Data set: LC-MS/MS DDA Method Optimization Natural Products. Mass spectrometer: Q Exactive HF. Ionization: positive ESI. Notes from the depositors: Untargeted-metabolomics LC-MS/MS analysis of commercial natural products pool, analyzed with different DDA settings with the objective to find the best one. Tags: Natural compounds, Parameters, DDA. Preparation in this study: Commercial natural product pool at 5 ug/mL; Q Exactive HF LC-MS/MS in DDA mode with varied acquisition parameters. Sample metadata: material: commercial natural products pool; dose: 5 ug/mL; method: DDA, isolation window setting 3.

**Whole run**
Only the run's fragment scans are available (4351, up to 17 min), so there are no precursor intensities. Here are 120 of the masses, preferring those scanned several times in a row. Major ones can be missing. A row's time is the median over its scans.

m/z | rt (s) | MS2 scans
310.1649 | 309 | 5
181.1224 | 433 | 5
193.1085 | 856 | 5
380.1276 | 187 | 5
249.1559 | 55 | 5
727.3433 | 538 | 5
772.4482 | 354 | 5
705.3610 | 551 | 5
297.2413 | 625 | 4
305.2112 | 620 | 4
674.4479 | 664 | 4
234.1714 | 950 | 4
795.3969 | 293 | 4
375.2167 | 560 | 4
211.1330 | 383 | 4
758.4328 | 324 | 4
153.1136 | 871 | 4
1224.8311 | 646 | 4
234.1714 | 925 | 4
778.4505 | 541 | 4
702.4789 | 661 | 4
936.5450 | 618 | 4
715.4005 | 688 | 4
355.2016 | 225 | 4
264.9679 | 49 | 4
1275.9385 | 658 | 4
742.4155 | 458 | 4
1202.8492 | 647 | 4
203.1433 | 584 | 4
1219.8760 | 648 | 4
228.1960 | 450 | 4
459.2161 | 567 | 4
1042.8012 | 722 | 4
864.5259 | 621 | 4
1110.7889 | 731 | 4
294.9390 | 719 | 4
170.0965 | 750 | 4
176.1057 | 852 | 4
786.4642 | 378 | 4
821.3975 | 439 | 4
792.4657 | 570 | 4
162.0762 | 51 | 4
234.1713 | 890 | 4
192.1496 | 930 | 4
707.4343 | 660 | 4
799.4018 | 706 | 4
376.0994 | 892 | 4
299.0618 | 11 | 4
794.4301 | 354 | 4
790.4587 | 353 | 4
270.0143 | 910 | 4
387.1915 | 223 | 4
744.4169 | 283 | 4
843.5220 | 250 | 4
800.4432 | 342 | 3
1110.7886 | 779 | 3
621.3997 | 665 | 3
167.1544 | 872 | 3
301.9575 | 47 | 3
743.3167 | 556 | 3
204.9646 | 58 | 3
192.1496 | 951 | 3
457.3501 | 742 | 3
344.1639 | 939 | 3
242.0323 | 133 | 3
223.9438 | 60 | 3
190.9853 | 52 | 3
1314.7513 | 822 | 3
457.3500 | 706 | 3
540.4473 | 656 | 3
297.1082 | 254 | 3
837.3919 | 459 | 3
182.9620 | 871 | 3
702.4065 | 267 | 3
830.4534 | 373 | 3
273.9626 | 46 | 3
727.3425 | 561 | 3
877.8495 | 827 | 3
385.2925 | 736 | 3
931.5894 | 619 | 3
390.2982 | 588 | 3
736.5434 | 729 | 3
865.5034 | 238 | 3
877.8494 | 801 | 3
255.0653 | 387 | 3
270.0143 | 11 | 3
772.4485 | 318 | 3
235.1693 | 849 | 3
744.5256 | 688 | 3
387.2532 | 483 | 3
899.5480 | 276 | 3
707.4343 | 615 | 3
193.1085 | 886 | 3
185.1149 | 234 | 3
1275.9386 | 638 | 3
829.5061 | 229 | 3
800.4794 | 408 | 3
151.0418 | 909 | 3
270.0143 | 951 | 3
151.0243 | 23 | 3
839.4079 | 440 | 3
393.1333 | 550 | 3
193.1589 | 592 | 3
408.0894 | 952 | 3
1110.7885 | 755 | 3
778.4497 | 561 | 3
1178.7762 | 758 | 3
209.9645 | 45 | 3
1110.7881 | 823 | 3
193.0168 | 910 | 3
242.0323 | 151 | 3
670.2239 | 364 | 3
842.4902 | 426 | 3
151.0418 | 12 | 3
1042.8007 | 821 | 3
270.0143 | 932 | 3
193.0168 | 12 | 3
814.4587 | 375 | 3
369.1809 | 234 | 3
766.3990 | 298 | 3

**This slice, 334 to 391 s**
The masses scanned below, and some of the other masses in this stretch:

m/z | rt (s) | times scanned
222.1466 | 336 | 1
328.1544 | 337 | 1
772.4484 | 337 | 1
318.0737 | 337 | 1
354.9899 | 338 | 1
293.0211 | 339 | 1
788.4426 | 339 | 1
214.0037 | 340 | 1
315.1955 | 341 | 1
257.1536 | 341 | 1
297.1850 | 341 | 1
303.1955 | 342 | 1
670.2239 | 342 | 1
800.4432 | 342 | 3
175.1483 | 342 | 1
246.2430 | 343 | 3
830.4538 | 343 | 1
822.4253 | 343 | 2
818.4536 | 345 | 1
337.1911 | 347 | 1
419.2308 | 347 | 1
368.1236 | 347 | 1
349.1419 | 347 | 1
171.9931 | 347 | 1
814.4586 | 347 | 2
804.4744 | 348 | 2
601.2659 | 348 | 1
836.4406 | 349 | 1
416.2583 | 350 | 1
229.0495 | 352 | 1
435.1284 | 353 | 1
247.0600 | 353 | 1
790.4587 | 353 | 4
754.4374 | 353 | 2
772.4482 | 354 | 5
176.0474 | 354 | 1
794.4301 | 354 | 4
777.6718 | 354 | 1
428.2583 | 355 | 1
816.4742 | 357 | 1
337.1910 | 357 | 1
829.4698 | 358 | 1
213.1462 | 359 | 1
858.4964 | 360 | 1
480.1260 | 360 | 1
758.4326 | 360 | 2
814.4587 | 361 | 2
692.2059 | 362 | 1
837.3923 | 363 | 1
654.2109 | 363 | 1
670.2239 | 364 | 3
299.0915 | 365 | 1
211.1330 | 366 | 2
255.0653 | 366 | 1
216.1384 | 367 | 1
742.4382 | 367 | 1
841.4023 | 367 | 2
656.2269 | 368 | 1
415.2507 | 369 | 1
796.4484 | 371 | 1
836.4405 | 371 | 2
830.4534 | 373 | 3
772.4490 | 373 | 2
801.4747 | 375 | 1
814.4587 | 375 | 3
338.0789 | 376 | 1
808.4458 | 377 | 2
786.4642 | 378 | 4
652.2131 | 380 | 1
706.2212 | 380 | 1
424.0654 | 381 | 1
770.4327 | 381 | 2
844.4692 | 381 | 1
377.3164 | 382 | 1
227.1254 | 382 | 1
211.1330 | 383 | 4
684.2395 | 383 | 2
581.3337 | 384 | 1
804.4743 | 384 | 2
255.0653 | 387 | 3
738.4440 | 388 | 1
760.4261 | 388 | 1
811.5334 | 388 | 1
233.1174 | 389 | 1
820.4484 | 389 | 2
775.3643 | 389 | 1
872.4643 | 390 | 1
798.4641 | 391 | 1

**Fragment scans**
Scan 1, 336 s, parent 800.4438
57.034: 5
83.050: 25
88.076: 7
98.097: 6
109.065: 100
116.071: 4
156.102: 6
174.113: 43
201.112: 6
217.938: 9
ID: Composition C40H66NO15+; not identified further. Estimated probability 1.00.
Fragment ions:
- 201.112 C10H17O4+
- 174.113 C8H16NO3+
- 156.102 C8H14NO2+
- 109.065 C7H9O+
- 98.097 C6H12N+
- 88.076 C4H10NO+
- 83.050 C5H7O+
- 57.034 C3H5O+

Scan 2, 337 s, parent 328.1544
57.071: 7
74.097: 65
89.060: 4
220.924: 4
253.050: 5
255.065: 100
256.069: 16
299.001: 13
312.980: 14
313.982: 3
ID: Composition C19H22NO4+; not identified further. A better scan would help confirm this. Estimated probability 0.94.
Structure candidates for C19H21NO4 [M+H]+, most likely first:
- CCN(CC)Cc1c(O)ccc2c1OC(=Cc1ccc(C)o1)C2=O 0.14
- other 0.86
Fragment ions:
- 255.065 C15H11O4+ (C4H11N lost)
- 74.097 C4H12N+
- 57.071 C4H9+

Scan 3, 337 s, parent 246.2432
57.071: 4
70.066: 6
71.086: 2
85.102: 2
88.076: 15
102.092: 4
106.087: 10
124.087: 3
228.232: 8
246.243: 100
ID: Composition C14H32NO2+; not identified further. Estimated probability 1.00.
Fragment ions:
- 246.243 precursor
- 228.232 C14H30NO+ (H2O lost)
- 85.102 C6H13+
- 71.086 C5H11+
- 57.071 C4H9+

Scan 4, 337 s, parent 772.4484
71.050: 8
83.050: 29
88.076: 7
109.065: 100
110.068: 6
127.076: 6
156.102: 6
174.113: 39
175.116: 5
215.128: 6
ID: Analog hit: Turimycin H-5 | COC1C(O)CC(=O)OC(C)CC=CC=CC(O)C(C)CC(CC=O)C1OC1OC(C)C(OC2CC(C)(O)C(OC(=O)CC(C)C)C(C)O2)C(N(C)C)C1O | [M+H]+ | delta -14.0157 | -CH2. That gives C39H65NO14 ([M+H]+). Likely change: one CH2 fewer (demethylated form or lower homolog).
Fragment ions:
- 215.128 C11H19O4+
- 174.113 C8H16NO3+
- 156.102 C8H14NO2+
- 127.076 C7H11O2+
- 109.065 C7H9O+
- 88.076 C4H10NO+
- 83.050 C5H7O+
- 71.050 C4H7O+

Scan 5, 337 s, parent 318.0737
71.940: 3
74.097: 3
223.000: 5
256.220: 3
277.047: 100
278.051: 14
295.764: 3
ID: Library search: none. Ranked ion formulas (unconfirmed): C12H17NO7P+ 0.59. Top candidate: [M+H]+ of C12H16NO7P. Under C12H17NO7P+: fragments: 277.047 C10H14O7P+, 223.000 C6H8O7P+.

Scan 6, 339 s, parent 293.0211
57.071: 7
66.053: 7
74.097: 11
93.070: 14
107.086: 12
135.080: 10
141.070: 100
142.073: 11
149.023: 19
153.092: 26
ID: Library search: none. Formula: undetermined. Low-mass fragments fit 149.023 C8H5O3+, 141.070 C11H9+.

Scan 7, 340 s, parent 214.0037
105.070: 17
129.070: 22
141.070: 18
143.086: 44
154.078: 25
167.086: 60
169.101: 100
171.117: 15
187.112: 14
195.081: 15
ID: Reads as inorganic or metal-containing ion. A better scan would help confirm this. Estimated probability 0.78.

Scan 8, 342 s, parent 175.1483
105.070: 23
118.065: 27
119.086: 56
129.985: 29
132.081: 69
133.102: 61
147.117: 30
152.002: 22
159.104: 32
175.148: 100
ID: Composition C13H19+; not identified further. A better scan would help confirm this.

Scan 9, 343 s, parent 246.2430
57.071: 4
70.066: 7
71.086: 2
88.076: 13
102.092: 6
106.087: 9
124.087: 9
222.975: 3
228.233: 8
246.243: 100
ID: Composition C14H32NO2+; not identified further. Estimated probability 1.00. Likely class: Fatty Acyls.
Fragment ions:
- 246.243 precursor
- 228.233 C14H30NO+ (H2O lost)
- 71.086 C5H11+
- 57.071 C4H9+

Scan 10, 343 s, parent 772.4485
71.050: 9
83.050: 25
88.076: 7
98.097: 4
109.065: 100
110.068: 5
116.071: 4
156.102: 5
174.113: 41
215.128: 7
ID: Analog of Turimycin H-5 (COC1C(O)CC(=O)OC(C)CC=CC=CC(O)C(C)CC(CC=O)C1OC1OC(C)C(OC2CC(C)(O)C(OC(=O)CC(C)C)C(C)O2)C(N(C)C)C1O); mass difference -14.0157, -CH2. Formula C39H65NO14, [M+H]+. Most simply one CH2 fewer (demethylated form or lower homolog), position undetermined.
Fragment ions:
- 215.128 C11H19O4+
- 174.113 C8H16NO3+
- 156.102 C8H14NO2+
- 116.071 C5H10NO2+
- 109.065 C7H9O+
- 98.097 C6H12N+
- 88.076 C4H10NO+
- 83.050 C5H7O+
- 71.050 C4H7O+

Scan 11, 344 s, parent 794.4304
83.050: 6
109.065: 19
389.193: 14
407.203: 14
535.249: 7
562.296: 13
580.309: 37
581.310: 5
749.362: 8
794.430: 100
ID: Appears at about the same time as scan 10, and together they fit one molecule, C39H65NO14, as [M+H]+ there and [M+Na]+ here. So this ion is probably C39H65NNaO14+.
Structure candidates for C39H65NO14 [M+Na]+, most likely first:
- Leucomycin A5, CCCC(=O)OC1C(C)OC(OC2C(C)OC(OC3C(CC=O)CC(C)C(O)C=CC=CCC(C)OC(=O)CC(O)C3OC)C(O)C2N(C)C)CC1(C)O 0.45
- CCC(=O)OC1C(C)OC(OC2C(C)OC(OC3C(CC=O)CC(C)C(O)C=CC=CCC(C)OC(=O)CC(O)C3OC)C(O)C2N(C)C)CC1(C)OC 0.07
- COC1C(O)CC(=O)OC(C)CC=CC=CC(O)C(C)CC(CC=O)C1OC1OC(C)C(OC2CC(C)(O)C(OC(=O)C(C)C)C(C)O2)C(N(C)C)C1O (in silico) 0.05
- CCCC(=O)OC1(C)CC(OC2C(C)OC(OC3C(CC=O)CC(C)C(O)C=CC=CCC(C)OC(=O)CC(O)C3OC)C(O)C2N(C)C)OC(C)C1O 0.03
- other 0.40
Fragment ions:
- 794.430 precursor
- 109.065 C7H9O+
- 83.050 C5H7O+

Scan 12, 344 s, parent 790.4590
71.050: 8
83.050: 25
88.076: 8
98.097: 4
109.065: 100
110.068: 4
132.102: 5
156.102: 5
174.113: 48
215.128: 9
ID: Composition C39H68NO15+; not identified further. Estimated probability 0.99.
Fragment ions:
- 215.128 C11H19O4+
- 174.113 C8H16NO3+
- 156.102 C8H14NO2+
- 132.102 C6H14NO2+
- 109.065 C7H9O+
- 98.097 C6H12N+
- 88.076 C4H10NO+
- 83.050 C5H7O+
- 71.050 C4H7O+

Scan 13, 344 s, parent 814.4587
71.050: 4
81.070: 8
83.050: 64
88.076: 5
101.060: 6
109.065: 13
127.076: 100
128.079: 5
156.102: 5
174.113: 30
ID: Level 2: midecamycin | C41H67NO15 | [M+H]+ | O1C(=O)CC(OC(=O)CC)C(OC)C(OC2OC(C)C(OC3CC(C)(O)C(OC(=O)CC)C(C)O3)C(N(C)C)C2O)C(CC=O)CC(C)C(O)C=CC=CCC1C.
Fragment ions:
- 174.113 C8H16NO3+
- 156.102 C8H14NO2+
- 127.076 C7H11O2+
- 109.065 C7H9O+
- 88.076 C4H10NO+
- 83.050 C5H7O+
- 81.070 C6H9+
- 71.050 C4H7O+

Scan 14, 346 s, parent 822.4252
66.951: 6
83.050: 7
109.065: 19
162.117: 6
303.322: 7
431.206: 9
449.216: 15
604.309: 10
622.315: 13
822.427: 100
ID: Likely formula C40H65NO15 ([M+Na]+, ion C40H65NNaO15+). Estimated probability 0.94.
Structure candidates for C40H65NO15 [M+Na]+, most likely first:
- Leucomycin A6, CCC(=O)OC1C(C)OC(OC2C(C)OC(OC3C(CC=O)CC(C)C(O)C=CC=CCC(C)OC(=O)CC(OC(C)=O)C3OC)C(O)C2N(C)C)CC1(C)O 0.44
- CCC(=O)OC1(C)CC(OC2C(C)OC(OC3C(CC=O)CC(C)C(O)C=CC=CCC(C)OC(=O)CC(OC(C)=O)C3OC)C(O)C2N(C)C)OC(C)C1O 0.03
- other 0.53
Fragment ions:
- 822.427 precursor
- 449.216 C22H34NaO8+
- 431.206 C22H32NaO7+
- 109.065 C7H9O+
- 83.050 C5H7O+

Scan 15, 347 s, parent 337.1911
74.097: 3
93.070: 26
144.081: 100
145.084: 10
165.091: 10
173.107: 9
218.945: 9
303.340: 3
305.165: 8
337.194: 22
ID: C21H24N2O2, seen as [M+H]+. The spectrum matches Catharanthine, CCC1=CC2CN3CCc4c([nH]c5ccccc45)C(C(=O)OC)(C2)C13 (MSI level 2).
Fragment ions:
- 337.194 precursor
- 173.107 C11H13N2+
- 165.091 C10H13O2+
- 144.081 C10H10N+
- 93.070 C7H9+

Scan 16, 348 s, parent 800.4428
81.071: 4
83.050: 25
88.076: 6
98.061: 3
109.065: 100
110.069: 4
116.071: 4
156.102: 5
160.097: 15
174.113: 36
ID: Appears at about the same time as scan 14, and the two masses fit one molecule, C40H65NO15, as [M+Na]+ there and [M+H]+ here. So this ion is probably C40H66NO15+.
Fragment ions:
- 174.113 C8H16NO3+
- 160.097 C7H14NO3+
- 156.102 C8H14NO2+
- 116.071 C5H10NO2+
- 109.065 C7H9O+
- 88.076 C4H10NO+
- 83.050 C5H7O+
- 81.071 C6H9+

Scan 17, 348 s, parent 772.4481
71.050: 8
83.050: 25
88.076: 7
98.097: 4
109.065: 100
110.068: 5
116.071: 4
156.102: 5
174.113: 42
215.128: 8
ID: Level 3: related to the [M+H]+ ion of Turimycin H-5, COC1C(O)CC(=O)OC(C)CC=CC=CC(O)C(C)CC(CC=O)C1OC1OC(C)C(OC2CC(C)(O)C(OC(=O)CC(C)C)C(C)O2)C(N(C)C)C1O, with -CH2 (-14.0157 Da). Likely C39H65NO14, observed as [M+H]+. Likely change: one CH2 fewer (demethylated form or lower homolog).
Fragment ions:
- 215.128 C11H19O4+
- 174.113 C8H16NO3+
- 156.102 C8H14NO2+
- 116.071 C5H10NO2+
- 109.065 C7H9O+
- 98.097 C6H12N+
- 88.076 C4H10NO+
- 83.050 C5H7O+
- 71.050 C4H7O+

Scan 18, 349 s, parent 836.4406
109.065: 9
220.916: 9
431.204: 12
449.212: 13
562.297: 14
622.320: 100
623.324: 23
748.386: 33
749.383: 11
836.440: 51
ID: Appears at about the same time as scan 13, and together they fit one molecule, C41H67NO15, as [M+H]+ there and [M+Na]+ here. So this ion is probably C41H67NNaO15+.
Structure candidates for C41H67NO15 [M+Na]+, most likely first:
- Leucomycin V, 3-acetate 4B-butanoate, CCCC(=O)OC1C(C)OC(OC2C(C)OC(OC3C(CC=O)CC(C)C(O)C=CC=CCC(C)OC(=O)CC(OC(C)=O)C3OC)C(O)C2N(C)C)CC1(C)O 0.09
- COC1C(OC(C)=O)CC(=O)OC(C)CC=CC=CC(O)C(C)CC(CC=O)C1OC1OC(C)C(OC2CC(C)(O)C(OC(=O)C(C)C)C(C)O2)C(N(C)C)C1O (in silico) 0.03
- CCCC(=O)OC1C(C)OC(OC2C(C)OC(OC3C(CC=O)CC(C)C(OC(C)=O)C=CC=CCC(C)OC(=O)CC(O)C3OC)C(O)C2N(C)C)CC1(C)O 0.03
- other 0.85
Fragment ions:
- 836.440 precursor
- 622.320 C30H49NNaO11+
- 449.212 C31H29O3+
- 431.204 C22H32NaO7+
- 109.065 C7H9O+

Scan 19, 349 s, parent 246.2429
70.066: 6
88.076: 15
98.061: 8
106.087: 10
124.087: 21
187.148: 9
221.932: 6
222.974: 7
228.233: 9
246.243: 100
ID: Composition C14H32NO2+; not identified further. Estimated probability 0.96.
Fragment ions:
- 246.243 precursor
- 228.233 C14H30NO+ (H2O lost)
- 106.087 C4H12NO2+
- 88.076 C4H10NO+
- 70.066 C4H8N+

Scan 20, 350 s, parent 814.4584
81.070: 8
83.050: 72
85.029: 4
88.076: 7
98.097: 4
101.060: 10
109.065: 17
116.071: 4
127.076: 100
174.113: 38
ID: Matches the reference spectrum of midecamycin. Formula C41H67NO15, ion [M+H]+, structure CCC(=O)OC1CC(=O)OC(C)CC=CC=CC(O)C(C)CC(CC=O)C(OC2OC(C)C(OC3CC(C)(O)C(OC(=O)CC)C(C)O3)C(N(C)C)C2O)C1OC.
Fragment ions:
- 174.113 C8H16NO3+
- 127.076 C7H11O2+
- 109.065 C7H9O+
- 98.097 C6H12N+
- 88.076 C4H10NO+
- 85.029 C4H5O2+
- 83.050 C5H7O+
- 81.070 C6H9+

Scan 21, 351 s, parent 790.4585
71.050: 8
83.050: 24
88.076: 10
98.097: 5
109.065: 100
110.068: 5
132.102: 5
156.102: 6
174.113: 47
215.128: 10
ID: Composition C39H68NO15+; not identified further. Estimated probability 0.99. Likely class: Fatty Acyls.
Fragment ions:
- 215.128 C11H19O4+
- 174.113 C8H16NO3+
- 156.102 C8H14NO2+
- 132.102 C6H14NO2+
- 109.065 C7H9O+
- 98.097 C6H12N+
- 88.076 C4H10NO+
- 83.050 C5H7O+
- 71.050 C4H7O+

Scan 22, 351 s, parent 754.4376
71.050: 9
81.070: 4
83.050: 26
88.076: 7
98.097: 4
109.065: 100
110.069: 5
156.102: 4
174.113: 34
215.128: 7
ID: Comes out with scan 10, and the two masses fit one molecule, C39H65NO14, as [M+H]+ there and [M+H-H2O]+ here. The ion is then C39H64NO13+.
Structure candidates, most likely first:
- Leucomycin A5, CCCC(=O)OC1C(C)OC(OC2C(C)OC(OC3C(CC=O)CC(C)C(O)C=CC=CCC(C)OC(=O)CC(O)C3OC)C(O)C2N(C)C)CC1(C)O as [M+H-H2O]+ 0.07
- CCCC(=O)OC1C(C)OC(OC2C(C)OC(OC3C(CC=O)CC(C)=CC=CC=CCC(C)OC(=O)CC(O)C3OC)C(O)C2N(C)C)CC1(C)O as [M+H]+ (in silico) 0.05
- other 0.88
Fragment ions:
- 215.128 C11H19O4+
- 174.113 C8H16NO3+
- 109.065 C7H9O+
- 88.076 C4H10NO+
- 83.050 C5H7O+
- 71.050 C4H7O+

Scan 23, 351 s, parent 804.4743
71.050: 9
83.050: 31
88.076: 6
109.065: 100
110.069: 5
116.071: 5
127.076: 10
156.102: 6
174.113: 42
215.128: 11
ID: Composition C40H70NO15+; not identified further. Estimated probability 0.99.
Fragment ions:
- 215.128 C11H19O4+
- 174.113 C8H16NO3+
- 156.102 C8H14NO2+
- 127.076 C7H11O2+
- 116.071 C5H10NO2+
- 109.065 C7H9O+
- 88.076 C4H10NO+
- 83.050 C5H7O+
- 71.050 C4H7O+

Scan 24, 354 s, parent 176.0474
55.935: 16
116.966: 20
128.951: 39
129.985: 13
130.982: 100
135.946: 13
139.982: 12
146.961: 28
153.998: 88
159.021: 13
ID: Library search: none. Formula: undetermined. Losses from the precursor: NH3 to 159.021.

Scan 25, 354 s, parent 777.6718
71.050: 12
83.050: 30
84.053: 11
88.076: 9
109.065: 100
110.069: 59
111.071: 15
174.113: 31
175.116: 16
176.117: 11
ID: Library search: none. Formula: undetermined. Low-mass fragments fit 174.113 C8H16NO3+, 109.065 C7H9O+, 88.076 C4H10NO+, 83.050 C5H7O+.

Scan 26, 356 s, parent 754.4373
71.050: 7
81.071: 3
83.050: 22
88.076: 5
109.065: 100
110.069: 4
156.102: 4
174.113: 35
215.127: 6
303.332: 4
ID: This mass peaks at the same time as that of scan 10, and together they fit one molecule, C39H65NO14, as [M+H]+ there and [M+H-H2O]+ here. The ion is then C39H64NO13+.
Fragment ions:
- 174.113 C8H16NO3+
- 156.102 C8H14NO2+
- 109.065 C7H9O+
- 88.076 C4H10NO+
- 83.050 C5H7O+
- 81.071 C6H9+

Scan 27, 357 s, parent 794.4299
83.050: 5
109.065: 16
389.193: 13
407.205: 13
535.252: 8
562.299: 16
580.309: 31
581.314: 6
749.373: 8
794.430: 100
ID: This mass peaks at the same time as that of scan 10, and together they fit one molecule, C39H65NO14, as [M+H]+ there and [M+Na]+ here. So this ion is probably C39H65NNaO14+.
Structure candidates for C39H65NO14 [M+Na]+, most likely first:
- Leucomycin A5, CCCC(=O)OC1C(C)OC(OC2C(C)OC(OC3C(CC=O)CC(C)C(O)C=CC=CCC(C)OC(=O)CC(O)C3OC)C(O)C2N(C)C)CC1(C)O 0.47
- CCCC(=O)OC1(C)CC(OC2C(C)OC(OC3C(CC=O)CC(C)C(O)C=CC=CCC(C)OC(=O)CC(O)C3OC)C(O)C2N(C)C)OC(C)C1O 0.03
- COC1C(O)CC(=O)OC(C)CC=CC=CC(O)C(C)CC(CC=O)C1OC1OC(C)C(OC2CC(C)(O)C(OC(=O)C(C)C)C(C)O2)C(N(C)C)C1O (in silico) 0.03
- other 0.47
Fragment ions:
- 794.430 precursor
- 749.373 C37H58NaO14+ (C2H7N lost)
- 580.309 C28H47NNaO10+
- 562.299 C28H45NNaO9+
- 535.252 C26H40NaO10+
- 407.205 C20H32NaO7+
- 389.193 C20H30NaO6+
- 109.065 C7H9O+
- 83.050 C5H7O+

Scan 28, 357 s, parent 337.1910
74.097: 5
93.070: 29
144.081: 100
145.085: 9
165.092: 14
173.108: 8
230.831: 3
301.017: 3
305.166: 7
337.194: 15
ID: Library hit: Catharanthine; C21H24N2O2; [M+H]+; C1C2C=C(CC)C3N1CCc1c([nH]c4ccccc14)C3(C(=O)OC)C2.
Fragment ions:
- 337.194 precursor
- 173.108 C11H13N2+
- 165.092 C10H13O2+
- 144.081 C10H10N+
- 93.070 C7H9+

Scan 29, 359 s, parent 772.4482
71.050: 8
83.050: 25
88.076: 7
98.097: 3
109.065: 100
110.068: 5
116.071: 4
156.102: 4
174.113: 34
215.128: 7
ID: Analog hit: Turimycin H-5 | COC1C(O)CC(=O)OC(C)CC=CC=CC(O)C(C)CC(CC=O)C1OC1OC(C)C(OC2CC(C)(O)C(OC(=O)CC(C)C)C(C)O2)C(N(C)C)C1O | [M+H]+ | delta -14.0157 | -CH2. That gives C39H65NO14 ([M+H]+). Likely change: one CH2 fewer (demethylated form or lower homolog).
Fragment ions:
- 215.128 C11H19O4+
- 174.113 C8H16NO3+
- 156.102 C8H14NO2+
- 116.071 C5H10NO2+
- 109.065 C7H9O+
- 98.097 C6H12N+
- 88.076 C4H10NO+
- 83.050 C5H7O+
- 71.050 C4H7O+

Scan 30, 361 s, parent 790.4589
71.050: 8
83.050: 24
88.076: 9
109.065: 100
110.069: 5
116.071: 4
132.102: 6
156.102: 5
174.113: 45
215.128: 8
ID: Composition C39H68NO15+; not identified further. Estimated probability 0.99.
Fragment ions:
- 215.128 C11H19O4+
- 174.113 C8H16NO3+
- 156.102 C8H14NO2+
- 132.102 C6H14NO2+
- 109.065 C7H9O+
- 88.076 C4H10NO+
- 83.050 C5H7O+
- 71.050 C4H7O+

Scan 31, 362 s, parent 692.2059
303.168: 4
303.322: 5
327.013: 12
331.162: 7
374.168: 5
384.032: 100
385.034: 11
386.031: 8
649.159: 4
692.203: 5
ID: [M+Na]+ of C32H40BrN5O6; a weak lead is CC(C)CC1C(=O)N2CCCC2C2(O)OC(NC(=O)C3(O)C=C4c5cccc6[nH]c(Br)c(c56)CC4N(C)C3)(C(C)C)C(=O)N12 or something close to it. Estimated probability 0.50.
Structure candidates for C32H40BrN5O6 [M+Na]+, most likely first:
- CC(C)CC1C(=O)N2CCCC2C2(O)OC(NC(=O)C3(O)C=C4c5cccc6[nH]c(Br)c(c56)CC4N(C)C3)(C(C)C)C(=O)N12 0.16
- CC(C)CC1C(=O)N2CCCC2C2(O)OC(NC(=O)C3C=C4c5cccc6[nH]c(Br)c(c56)CC4[N+](C)([O-])C3)(C(C)C)C(=O)N12 0.05
- CCC(C)C1C(=O)N2CCCC2C2(O)OC(NC(=O)C3(O)C=C4c5cccc6[nH]c(Br)c(c56)CC4N(C)C3)(C(C)C)C(=O)N12 (in silico) 0.03
- other 0.76
Fragment ions:
- 692.203 precursor
- 386.031 C21H13BrN3+
- 331.162 C13H23N4O6+

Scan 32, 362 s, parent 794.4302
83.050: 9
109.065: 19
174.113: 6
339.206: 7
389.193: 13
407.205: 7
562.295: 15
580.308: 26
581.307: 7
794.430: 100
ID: This mass peaks at the same time as that of scan 10, and together they fit one molecule, C39H65NO14, as [M+H]+ there and [M+Na]+ here. That would make the ion C39H65NNaO14+.
Structure candidates for C39H65NO14 [M+Na]+, most likely first:
- Leucomycin A5, CCCC(=O)OC1C(C)OC(OC2C(C)OC(OC3C(CC=O)CC(C)C(O)C=CC=CCC(C)OC(=O)CC(O)C3OC)C(O)C2N(C)C)CC1(C)O 0.47
- CCCC(=O)OC1(C)CC(OC2C(C)OC(OC3C(CC=O)CC(C)C(O)C=CC=CCC(C)OC(=O)CC(O)C3OC)C(O)C2N(C)C)OC(C)C1O 0.03
- COC1C(O)CC(=O)OC(C)CC=CC=CC(O)C(C)CC(CC=O)C1OC1OC(C)C(OC2CC(C)(O)C(OC(=O)C(C)C)C(C)O2)C(N(C)C)C1O (in silico) 0.03
- other 0.47
Fragment ions:
- 794.430 precursor
- 407.205 C20H32NaO7+
- 389.193 C20H30NaO6+
- 174.113 C8H16NO3+
- 109.065 C7H9O+
- 83.050 C5H7O+

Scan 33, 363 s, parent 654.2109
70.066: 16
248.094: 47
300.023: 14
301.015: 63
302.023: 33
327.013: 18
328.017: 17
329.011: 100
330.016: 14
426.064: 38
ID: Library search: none. Formula: undetermined. Low-mass fragments fit 70.066 C4H8N+.

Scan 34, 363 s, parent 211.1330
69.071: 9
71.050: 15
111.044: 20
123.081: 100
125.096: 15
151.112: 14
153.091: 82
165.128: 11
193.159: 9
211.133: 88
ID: Composition C12H19O3+; not identified further. Estimated probability 1.00.
Fragment ions:
- 211.133 precursor
- 165.128 C11H17O+ (CH2O2 lost)
- 153.091 C9H13O2+ (C3H6O lost)
- 151.112 C10H15O+ (C2H4O2 lost)
- 125.096 C8H13O+ (C4H6O2 lost)
- 123.081 C8H11O+ (C4H8O2 lost)
- 111.044 C6H7O2+
- 71.050 C4H7O+
- 69.071 C5H9+

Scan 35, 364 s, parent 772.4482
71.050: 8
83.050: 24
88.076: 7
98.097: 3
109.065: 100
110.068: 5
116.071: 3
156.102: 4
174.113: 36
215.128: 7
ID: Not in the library, but it fragments like Turimycin H-5 (COC1C(O)CC(=O)OC(C)CC=CC=CC(O)C(C)CC(CC=O)C1OC1OC(C)C(OC2CC(C)(O)C(OC(=O)CC(C)C)C(C)O2)C(N(C)C)C1O) offset by -14.0157 = -CH2. That gives C39H65NO14 ([M+H]+). Suggests one CH2 fewer (demethylated form or lower homolog).
Fragment ions:
- 215.128 C11H19O4+
- 174.113 C8H16NO3+
- 156.102 C8H14NO2+
- 116.071 C5H10NO2+
- 109.065 C7H9O+
- 98.097 C6H12N+
- 88.076 C4H10NO+
- 83.050 C5H7O+
- 71.050 C4H7O+

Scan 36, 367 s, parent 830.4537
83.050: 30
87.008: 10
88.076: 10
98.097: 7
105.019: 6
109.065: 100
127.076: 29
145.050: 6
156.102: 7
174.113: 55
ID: Composition C41H68NO16+; not identified further. Estimated probability 1.00.
Fragment ions:
- 174.113 C8H16NO3+
- 156.102 C8H14NO2+
- 145.050 C6H9O4+
- 127.076 C7H11O2+
- 109.065 C7H9O+
- 105.019 C3H5O4+
- 98.097 C6H12N+
- 88.076 C4H10NO+
- 87.008 C3H3O3+
- 83.050 C5H7O+

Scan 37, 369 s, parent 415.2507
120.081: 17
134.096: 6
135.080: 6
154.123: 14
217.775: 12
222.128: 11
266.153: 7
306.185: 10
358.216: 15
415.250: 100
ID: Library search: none. Formula: undetermined. Low-mass fragments fit 154.123 C9H16NO+, 135.080 C9H11O+, 134.096 C9H12N+, 120.081 C8H10N+.

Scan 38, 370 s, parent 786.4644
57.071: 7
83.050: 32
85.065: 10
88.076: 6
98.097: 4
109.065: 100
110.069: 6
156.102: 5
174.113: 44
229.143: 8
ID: [M+H]+, C40H67NO14, COC1C(O)CC(=O)OC(C)CC=CC=CC(O)C(C)CC(CC=O)C1OC1OC(C)C(OC2CC(C)(O)C(OC(=O)CC(C)C)C(C)O2)C(N(C)C)C1O, Turimycin H-5 [level 2].
Fragment ions:
- 229.143 C12H21O4+
- 174.113 C8H16NO3+
- 156.102 C8H14NO2+
- 109.065 C7H9O+
- 98.097 C6H12N+
- 88.076 C4H10NO+
- 85.065 C5H9O+
- 83.050 C5H7O+
- 57.071 C4H9+

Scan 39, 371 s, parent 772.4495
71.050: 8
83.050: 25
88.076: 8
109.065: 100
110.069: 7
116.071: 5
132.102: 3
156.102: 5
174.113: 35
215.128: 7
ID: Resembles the [M+H]+ spectrum of Turimycin H-5 (COC1C(O)CC(=O)OC(C)CC=CC=CC(O)C(C)CC(CC=O)C1OC1OC(C)C(OC2CC(C)(O)C(OC(=O)CC(C)C)C(C)O2)C(N(C)C)C1O, m/z 786.4634); the precursor differs by -CH2. Ion C39H66NO14+, neutral C39H65NO14. Reads as one CH2 fewer (demethylated form or lower homolog). The scaffold is a hypothesis.
Fragment ions:
- 215.128 C11H19O4+
- 174.113 C8H16NO3+
- 156.102 C8H14NO2+
- 132.102 C6H14NO2+
- 116.071 C5H10NO2+
- 109.065 C7H9O+
- 88.076 C4H10NO+
- 83.050 C5H7O+
- 71.050 C4H7O+

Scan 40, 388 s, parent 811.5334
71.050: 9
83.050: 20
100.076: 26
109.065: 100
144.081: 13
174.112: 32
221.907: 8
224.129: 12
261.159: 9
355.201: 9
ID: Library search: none. Formula: undetermined. Low-mass fragments fit 144.081 C10H10N+, 109.065 C7H9O+, 100.076 C5H10NO+, 83.050 C5H7O+.

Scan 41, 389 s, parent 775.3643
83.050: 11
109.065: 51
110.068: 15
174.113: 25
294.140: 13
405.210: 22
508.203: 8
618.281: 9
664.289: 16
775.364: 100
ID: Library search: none. Formula: undetermined. Low-mass fragments fit 174.113 C8H16NO3+, 109.065 C7H9O+, 83.050 C5H7O+.

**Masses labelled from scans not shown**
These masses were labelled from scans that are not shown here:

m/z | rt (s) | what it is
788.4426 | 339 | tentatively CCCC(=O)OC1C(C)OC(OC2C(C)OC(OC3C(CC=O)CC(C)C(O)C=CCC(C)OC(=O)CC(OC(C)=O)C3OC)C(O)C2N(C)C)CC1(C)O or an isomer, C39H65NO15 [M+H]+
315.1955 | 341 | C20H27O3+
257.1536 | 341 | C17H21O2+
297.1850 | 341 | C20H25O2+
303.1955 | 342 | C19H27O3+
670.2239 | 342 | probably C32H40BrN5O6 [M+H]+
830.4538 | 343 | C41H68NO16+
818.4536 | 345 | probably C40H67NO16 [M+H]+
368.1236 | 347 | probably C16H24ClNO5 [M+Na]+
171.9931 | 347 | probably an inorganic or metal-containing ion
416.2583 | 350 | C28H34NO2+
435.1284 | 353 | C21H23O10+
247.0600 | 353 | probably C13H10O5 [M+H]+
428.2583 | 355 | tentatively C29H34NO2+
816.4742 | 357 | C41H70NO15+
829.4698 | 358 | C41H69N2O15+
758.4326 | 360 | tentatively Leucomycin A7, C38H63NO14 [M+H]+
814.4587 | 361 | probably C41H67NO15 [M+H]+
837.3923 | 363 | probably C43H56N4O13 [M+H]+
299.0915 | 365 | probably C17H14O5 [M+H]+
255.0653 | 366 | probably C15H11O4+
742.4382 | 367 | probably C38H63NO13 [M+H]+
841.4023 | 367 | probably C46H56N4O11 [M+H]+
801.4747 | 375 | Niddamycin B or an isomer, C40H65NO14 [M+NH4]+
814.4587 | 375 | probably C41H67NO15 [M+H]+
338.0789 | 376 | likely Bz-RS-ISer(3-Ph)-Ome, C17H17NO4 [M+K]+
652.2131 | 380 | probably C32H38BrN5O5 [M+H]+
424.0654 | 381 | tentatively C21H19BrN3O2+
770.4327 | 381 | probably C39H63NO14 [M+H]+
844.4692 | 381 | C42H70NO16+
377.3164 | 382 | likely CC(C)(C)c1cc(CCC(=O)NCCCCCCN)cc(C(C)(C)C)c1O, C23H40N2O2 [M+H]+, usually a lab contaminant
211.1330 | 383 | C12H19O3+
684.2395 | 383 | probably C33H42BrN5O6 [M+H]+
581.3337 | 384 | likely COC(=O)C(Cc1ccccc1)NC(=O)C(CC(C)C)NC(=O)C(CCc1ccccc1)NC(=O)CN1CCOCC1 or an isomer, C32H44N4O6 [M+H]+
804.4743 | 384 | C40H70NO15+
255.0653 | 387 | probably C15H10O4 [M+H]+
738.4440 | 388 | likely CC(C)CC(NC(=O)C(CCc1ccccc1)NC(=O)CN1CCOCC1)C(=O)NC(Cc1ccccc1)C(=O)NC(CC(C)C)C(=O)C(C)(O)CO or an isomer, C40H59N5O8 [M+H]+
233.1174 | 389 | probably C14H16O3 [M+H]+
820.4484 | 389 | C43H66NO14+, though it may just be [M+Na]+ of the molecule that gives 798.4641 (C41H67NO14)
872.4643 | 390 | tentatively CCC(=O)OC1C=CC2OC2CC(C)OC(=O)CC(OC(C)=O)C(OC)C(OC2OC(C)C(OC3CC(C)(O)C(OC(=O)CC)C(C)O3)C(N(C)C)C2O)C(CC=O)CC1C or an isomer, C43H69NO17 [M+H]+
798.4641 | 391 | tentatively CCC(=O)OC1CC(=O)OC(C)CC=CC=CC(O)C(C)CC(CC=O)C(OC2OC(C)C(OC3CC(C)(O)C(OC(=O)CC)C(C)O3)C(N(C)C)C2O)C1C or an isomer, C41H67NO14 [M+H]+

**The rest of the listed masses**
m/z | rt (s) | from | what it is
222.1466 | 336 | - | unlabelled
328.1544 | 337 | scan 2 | probably C19H22NO4+
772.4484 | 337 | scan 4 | probably C39H65NO14 [M+H]+
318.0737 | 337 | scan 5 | unlabelled
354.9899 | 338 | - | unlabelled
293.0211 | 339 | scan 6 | unlabelled
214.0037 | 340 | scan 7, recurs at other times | probably an inorganic or metal-containing ion (perhaps background, or a peak's tail)
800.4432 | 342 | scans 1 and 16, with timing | probably [M+H]+ of the molecule that gives 822.4253 (C40H65NO15)
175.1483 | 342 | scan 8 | probably C13H19+
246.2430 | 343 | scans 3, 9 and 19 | C14H32NO2+
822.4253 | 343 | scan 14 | probably C40H65NO15 [M+Na]+
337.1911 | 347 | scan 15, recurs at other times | putatively Catharanthine, C21H24N2O2 [M+H]+ (perhaps background, or a peak's tail)
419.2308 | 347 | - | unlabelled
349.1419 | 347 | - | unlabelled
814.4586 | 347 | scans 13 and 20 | putatively midecamycin, C41H67NO15 [M+H]+
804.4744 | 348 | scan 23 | C40H70NO15+
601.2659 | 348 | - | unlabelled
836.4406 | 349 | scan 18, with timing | probably [M+Na]+ of the molecule that gives 814.4586 (putatively midecamycin)
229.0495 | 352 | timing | probably [M+H-H2O]+ of the molecule that gives 247.0600 (C13H10O5)
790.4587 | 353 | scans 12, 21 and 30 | C39H68NO15+
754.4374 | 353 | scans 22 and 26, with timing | probably [M+H-H2O]+ of the molecule that gives 794.4301 (C39H65NO14)
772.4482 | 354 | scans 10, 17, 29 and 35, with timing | probably [M+H]+ of the molecule that gives 794.4301 (C39H65NO14)
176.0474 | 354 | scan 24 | unlabelled
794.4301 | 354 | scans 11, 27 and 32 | probably C39H65NO14 [M+Na]+
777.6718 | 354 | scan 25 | unlabelled
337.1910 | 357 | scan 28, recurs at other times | putatively Catharanthine, C21H24N2O2 [M+H]+ (perhaps background, or a peak's tail)
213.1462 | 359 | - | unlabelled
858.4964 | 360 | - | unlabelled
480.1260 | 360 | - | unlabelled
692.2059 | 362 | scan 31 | tentatively CC(C)CC1C(=O)N2CCCC2C2(O)OC(NC(=O)C3(O)C=C4c5cccc6[nH]c(Br)c(c56)CC4N(C)C3)(C(C)C)C(=O)N12 or an isomer, C32H40BrN5O6 [M+Na]+
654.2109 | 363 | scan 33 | unlabelled
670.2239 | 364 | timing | probably [M+H]+ of the molecule that gives 692.2059 (C32H40BrN5O6)
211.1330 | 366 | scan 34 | C12H19O3+
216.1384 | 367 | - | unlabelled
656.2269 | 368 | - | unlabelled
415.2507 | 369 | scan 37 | unlabelled
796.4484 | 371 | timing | probably [M+H-H2O]+ of the molecule that gives 814.4587 (C41H67NO15)
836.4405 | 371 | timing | probably [M+Na]+ of the molecule that gives 814.4587 (C41H67NO15)
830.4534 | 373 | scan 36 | C41H68NO16+
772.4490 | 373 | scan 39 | probably C39H65NO14 [M+H]+
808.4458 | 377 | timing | probably [M+Na]+ of the molecule that gives 786.4642 (putatively Turimycin H-5)
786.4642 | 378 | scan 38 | putatively Turimycin H-5, C40H67NO14 [M+H]+
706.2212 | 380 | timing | probably [M+Na]+ of the molecule that gives 684.2395 (C33H42BrN5O6)
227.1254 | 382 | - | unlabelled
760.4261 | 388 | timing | probably [M+Na]+ of the molecule that gives 738.4440 (C40H59N5O8)
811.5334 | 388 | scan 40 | unlabelled
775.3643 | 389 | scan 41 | unlabelled

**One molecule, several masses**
- At 343 s, 2 masses probably come from one molecule, C40H65NO15: 822.4253 [M+Na]+ and 800.4432 [M+H]+.
- At 347 s, 2 masses probably come from one molecule, putatively midecamycin (C41H67NO15): 814.4586 [M+H]+ and 836.4406 [M+Na]+.
- At 353 s, 2 masses probably come from one molecule, C13H10O5: 247.0600 [M+H]+ and 229.0495 [M+H-H2O]+.
- At 354 s, 3 masses probably come from one molecule, C39H65NO14: 794.4301 [M+Na]+, 772.4482 [M+H]+ and 754.4374 [M+H-H2O]+.
- At 362 s, 2 masses probably come from one molecule, tentatively CC(C)CC1C(=O)N2CCCC2C2(O)OC(NC(=O)C3(O)C=C4c5cccc6[nH]c(Br)c(c56)CC4N(C)C3)(C(C)C)C(=O)N12 or an isomer (C32H40BrN5O6): 692.2059 [M+Na]+ and 670.2239 [M+H]+.
- At 375 s, 3 masses probably come from one molecule, C41H67NO15: 814.4587 [M+H]+, 836.4405 [M+Na]+ and 796.4484 [M+H-H2O]+.
- At 378 s, 2 masses probably come from one molecule, putatively Turimycin H-5 (C40H67NO14): 786.4642 [M+H]+ and 808.4458 [M+Na]+.
- At 383 s, 2 masses probably come from one molecule, C33H42BrN5O6: 684.2395 [M+H]+ and 706.2212 [M+Na]+.
- At 388 s, 2 masses probably come from one molecule, likely CC(C)CC(NC(=O)C(CCc1ccccc1)NC(=O)CN1CCOCC1)C(=O)NC(Cc1ccccc1)C(=O)NC(CC(C)C)C(=O)C(C)(O)CO or an isomer (C40H59N5O8): 738.4440 [M+H]+ and 760.4261 [M+Na]+.